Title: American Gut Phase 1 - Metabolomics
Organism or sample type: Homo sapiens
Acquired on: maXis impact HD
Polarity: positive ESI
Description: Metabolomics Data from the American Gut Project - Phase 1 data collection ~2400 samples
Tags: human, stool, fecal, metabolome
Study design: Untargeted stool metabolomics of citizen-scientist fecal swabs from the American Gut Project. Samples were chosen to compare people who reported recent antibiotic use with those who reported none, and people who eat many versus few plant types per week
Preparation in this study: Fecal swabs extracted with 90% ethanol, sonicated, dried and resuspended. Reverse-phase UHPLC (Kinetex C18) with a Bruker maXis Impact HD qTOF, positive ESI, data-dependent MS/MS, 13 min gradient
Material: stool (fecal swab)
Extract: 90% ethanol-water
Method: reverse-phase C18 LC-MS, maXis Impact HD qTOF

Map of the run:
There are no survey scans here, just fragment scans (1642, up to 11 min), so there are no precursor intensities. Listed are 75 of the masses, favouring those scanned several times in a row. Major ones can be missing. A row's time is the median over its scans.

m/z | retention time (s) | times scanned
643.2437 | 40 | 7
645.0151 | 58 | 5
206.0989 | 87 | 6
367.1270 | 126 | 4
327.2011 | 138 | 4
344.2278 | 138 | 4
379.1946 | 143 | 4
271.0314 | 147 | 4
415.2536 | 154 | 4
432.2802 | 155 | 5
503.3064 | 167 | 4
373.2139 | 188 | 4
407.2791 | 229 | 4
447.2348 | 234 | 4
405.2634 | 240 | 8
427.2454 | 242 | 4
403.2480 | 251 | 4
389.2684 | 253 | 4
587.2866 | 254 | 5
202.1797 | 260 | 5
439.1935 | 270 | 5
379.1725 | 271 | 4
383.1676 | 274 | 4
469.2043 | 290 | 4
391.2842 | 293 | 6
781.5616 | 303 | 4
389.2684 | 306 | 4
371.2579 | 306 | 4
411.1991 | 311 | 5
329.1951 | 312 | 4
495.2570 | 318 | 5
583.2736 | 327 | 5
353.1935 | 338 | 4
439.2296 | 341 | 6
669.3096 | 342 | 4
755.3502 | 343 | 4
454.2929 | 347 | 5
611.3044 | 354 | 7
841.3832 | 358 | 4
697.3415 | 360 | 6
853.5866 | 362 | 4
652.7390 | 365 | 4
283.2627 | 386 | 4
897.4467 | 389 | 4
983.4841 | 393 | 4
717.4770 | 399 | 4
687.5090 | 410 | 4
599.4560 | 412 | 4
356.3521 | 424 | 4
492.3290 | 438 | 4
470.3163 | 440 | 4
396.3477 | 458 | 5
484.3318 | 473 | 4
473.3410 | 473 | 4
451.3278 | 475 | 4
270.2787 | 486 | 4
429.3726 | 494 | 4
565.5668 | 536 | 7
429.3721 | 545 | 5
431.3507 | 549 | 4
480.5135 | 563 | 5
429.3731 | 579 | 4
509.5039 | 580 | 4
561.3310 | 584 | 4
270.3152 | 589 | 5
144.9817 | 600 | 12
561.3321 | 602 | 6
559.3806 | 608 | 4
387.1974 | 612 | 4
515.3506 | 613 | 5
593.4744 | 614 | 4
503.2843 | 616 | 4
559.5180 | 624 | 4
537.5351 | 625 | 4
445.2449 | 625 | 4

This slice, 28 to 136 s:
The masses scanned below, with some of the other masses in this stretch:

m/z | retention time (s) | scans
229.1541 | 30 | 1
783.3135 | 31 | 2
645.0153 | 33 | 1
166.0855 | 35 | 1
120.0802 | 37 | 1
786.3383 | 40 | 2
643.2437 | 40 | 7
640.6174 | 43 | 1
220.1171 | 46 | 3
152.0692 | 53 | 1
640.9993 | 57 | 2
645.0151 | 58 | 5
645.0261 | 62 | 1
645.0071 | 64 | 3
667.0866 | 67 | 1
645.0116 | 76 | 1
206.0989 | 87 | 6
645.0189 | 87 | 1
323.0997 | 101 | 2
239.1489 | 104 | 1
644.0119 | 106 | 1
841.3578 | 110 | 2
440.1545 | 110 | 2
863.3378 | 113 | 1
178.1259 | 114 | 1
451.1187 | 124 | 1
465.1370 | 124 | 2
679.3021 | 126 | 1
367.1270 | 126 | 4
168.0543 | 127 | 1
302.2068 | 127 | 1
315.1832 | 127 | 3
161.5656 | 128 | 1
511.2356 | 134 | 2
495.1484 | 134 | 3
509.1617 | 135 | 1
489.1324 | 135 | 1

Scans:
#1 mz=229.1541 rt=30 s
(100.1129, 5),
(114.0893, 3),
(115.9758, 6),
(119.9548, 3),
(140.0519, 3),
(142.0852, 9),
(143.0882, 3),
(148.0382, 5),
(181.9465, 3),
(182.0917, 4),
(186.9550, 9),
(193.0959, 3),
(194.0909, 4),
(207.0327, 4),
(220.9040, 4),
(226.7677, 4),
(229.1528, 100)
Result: Ion formula C11H21N2O3+; adduct and structure open. This scan alone may not settle the call.

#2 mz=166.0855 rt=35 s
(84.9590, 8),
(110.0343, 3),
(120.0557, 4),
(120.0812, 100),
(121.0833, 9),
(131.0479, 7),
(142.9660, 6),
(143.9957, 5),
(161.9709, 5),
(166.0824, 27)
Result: Tentative composition C9H12NO2+. This scan alone may not settle the call.
Peaks: m/z 120.0812 C8H10N+ loss of CH2O2; m/z 131.0479 C9H7O+ loss of H2O + NH3

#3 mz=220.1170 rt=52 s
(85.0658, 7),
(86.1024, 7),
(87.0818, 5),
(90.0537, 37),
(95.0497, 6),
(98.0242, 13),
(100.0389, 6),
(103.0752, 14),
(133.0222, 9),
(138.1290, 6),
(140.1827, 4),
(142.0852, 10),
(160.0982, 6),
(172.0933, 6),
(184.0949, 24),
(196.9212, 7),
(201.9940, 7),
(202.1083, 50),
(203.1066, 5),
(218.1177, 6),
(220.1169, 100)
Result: Likely formula C9H17NO5 ([M+H]+, ion C9H18NO5+).

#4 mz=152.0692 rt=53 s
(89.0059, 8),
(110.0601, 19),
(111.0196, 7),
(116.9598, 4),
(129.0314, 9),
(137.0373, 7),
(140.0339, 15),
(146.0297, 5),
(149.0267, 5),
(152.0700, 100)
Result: By mass alone: 110.0601 C6H8NO+.

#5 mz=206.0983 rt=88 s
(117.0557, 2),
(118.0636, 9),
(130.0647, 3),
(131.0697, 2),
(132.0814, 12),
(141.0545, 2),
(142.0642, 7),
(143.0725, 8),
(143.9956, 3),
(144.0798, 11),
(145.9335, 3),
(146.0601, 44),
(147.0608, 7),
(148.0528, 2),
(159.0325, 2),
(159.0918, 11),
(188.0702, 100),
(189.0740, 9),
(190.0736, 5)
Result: By mass alone: 144.0798 C10H10N+.

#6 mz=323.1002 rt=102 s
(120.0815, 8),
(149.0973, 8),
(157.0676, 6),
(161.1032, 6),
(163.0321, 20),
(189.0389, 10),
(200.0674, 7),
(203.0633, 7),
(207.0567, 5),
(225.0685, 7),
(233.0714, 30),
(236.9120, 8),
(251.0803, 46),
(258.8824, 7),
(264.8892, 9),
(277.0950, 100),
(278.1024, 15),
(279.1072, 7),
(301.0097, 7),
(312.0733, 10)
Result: Likely metal adduct ion.

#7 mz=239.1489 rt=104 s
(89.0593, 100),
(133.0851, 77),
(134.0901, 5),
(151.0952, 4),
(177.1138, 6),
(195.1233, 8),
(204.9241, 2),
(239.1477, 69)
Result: [M+H]+ of C10H22O6, probably pentaethylene glycol, OCCOCCOCCOCCOCCO. This scan alone may not settle the call.
Peaks: m/z 89.0593 C4H9O2+ loss of C6H14O4; m/z 133.0851 C6H13O3+ loss of C4H10O3; m/z 151.0952 C6H15O4+ loss of C4H8O2; m/z 239.1477 precursor
Chance of each structure for C10H22O6 [M+H]+: pentaethylene glycol, OCCOCCOCCOCCOCCO, p=86%; not listed, p=14%

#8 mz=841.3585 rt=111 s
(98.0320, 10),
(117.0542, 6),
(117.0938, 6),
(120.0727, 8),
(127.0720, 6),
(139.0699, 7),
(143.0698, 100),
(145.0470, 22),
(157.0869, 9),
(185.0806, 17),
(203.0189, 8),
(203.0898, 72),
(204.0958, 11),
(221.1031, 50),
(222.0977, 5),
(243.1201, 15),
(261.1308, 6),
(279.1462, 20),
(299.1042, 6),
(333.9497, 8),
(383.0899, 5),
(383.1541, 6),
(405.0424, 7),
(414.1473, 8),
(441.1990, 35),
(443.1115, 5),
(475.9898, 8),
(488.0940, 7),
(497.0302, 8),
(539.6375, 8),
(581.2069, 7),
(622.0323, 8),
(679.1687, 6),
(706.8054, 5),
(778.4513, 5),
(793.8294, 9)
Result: By mass alone: 143.0698 C7H11O3+, 117.0542 C5H9O3+.

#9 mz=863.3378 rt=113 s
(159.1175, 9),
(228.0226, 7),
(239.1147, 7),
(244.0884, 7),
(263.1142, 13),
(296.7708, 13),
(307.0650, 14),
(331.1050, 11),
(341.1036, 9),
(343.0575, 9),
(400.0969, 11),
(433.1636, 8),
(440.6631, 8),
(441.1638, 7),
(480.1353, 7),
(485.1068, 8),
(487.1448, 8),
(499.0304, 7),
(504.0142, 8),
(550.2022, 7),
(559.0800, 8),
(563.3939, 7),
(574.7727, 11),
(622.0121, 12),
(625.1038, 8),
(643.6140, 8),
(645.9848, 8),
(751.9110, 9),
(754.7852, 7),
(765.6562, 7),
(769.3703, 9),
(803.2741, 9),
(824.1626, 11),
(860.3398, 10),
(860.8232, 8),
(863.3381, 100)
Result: Tentative composition C33H60NaO24+. This ion alone may not settle the call.

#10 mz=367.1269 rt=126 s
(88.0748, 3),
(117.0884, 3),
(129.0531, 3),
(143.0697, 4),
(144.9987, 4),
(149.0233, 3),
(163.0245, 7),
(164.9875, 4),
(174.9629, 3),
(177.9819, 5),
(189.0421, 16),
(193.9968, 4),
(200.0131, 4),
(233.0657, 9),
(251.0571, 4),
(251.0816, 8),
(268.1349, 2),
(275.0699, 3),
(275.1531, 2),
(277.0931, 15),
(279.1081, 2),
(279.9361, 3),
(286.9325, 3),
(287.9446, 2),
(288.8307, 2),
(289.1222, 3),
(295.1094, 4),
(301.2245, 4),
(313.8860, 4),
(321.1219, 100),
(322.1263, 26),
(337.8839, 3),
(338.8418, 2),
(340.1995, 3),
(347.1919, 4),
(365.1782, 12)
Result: Tentative composition C18H18F3N2O3+. This scan alone may not settle the call.

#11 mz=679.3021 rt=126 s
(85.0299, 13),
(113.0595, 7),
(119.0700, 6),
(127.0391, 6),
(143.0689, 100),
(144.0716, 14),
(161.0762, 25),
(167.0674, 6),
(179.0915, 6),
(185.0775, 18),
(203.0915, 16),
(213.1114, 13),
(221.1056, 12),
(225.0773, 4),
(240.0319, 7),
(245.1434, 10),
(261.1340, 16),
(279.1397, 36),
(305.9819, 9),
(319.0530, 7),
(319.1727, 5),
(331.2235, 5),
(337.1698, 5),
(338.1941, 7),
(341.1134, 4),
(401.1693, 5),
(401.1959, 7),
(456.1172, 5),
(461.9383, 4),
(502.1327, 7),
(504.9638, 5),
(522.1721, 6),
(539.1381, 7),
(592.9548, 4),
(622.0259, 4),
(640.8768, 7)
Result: Tentative composition C27H51O19+. This scan alone may not settle the call.

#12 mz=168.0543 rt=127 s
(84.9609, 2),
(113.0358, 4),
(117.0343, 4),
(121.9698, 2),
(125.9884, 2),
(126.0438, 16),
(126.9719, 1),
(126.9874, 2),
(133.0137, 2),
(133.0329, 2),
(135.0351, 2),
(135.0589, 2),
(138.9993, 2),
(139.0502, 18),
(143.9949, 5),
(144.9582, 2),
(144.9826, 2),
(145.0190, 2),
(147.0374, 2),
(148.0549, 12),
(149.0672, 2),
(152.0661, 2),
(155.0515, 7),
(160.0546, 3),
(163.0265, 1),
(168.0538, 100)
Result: Precursor loses C2H2O to 126.0438. By mass alone: 139.0502 C6H7N2O2+.

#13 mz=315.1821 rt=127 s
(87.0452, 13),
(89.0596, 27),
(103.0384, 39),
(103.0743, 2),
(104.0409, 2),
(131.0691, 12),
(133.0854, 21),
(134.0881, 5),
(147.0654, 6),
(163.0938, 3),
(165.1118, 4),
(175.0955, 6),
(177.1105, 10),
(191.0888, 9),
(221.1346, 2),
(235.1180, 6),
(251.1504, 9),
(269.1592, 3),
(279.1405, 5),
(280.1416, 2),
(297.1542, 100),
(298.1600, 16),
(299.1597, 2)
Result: Probably not a sample metabolite as such: magnesium adduct ion, MgC15H31O3S+.

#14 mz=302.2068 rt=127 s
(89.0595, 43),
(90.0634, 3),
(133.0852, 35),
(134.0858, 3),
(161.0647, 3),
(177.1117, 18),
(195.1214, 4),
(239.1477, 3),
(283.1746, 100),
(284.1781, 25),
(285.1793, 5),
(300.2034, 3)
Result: Probably not a sample metabolite as such: magnesium adduct ion, MgC16H31O2Na+.

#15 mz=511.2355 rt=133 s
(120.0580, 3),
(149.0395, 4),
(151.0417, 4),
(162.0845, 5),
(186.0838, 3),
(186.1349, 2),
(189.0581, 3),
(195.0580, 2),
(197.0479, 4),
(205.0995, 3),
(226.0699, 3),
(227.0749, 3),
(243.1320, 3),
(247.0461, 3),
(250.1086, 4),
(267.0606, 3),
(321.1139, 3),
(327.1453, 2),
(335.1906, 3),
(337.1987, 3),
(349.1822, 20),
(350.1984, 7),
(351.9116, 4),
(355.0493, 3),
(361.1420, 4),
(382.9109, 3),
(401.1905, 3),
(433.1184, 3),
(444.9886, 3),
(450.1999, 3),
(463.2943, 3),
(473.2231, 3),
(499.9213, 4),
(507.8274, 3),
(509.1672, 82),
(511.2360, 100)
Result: Tentative composition C20H40NaO13+. This ion alone may not settle the call.

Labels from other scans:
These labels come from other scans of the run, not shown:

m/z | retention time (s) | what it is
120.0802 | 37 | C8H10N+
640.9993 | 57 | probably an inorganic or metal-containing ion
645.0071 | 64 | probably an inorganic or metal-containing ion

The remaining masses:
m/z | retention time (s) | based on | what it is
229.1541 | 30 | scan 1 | probably C11H21N2O3+
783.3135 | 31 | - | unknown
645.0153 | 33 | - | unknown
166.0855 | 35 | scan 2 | tentatively C9H12NO2+
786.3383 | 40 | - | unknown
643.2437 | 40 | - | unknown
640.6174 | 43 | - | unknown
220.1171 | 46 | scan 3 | probably C9H17NO5 [M+H]+
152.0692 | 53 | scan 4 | unknown
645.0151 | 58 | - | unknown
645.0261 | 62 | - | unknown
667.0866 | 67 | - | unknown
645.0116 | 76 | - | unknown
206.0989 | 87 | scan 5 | unknown
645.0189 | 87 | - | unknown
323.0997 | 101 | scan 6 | probably a metal adduct ion
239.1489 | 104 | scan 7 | likely pentaethylene glycol, C10H22O6 [M+H]+, usually a lab contaminant
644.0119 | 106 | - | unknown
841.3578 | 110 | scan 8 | unknown
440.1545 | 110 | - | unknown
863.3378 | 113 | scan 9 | tentatively C33H60NaO24+
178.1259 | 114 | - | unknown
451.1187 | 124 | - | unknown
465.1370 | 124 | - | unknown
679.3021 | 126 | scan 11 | tentatively C27H51O19+
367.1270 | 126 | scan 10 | tentatively C18H18F3N2O3+
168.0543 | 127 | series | probably a PEG-type polymer or detergent, in a series 44.026 Da apart in neutral mass
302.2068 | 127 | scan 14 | probably a magnesium adduct ion
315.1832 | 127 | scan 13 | probably a magnesium adduct ion
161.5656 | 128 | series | probably a PEG-type polymer or detergent, in a series 44.026 Da apart in neutral mass
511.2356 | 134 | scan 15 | tentatively C20H40NaO13+
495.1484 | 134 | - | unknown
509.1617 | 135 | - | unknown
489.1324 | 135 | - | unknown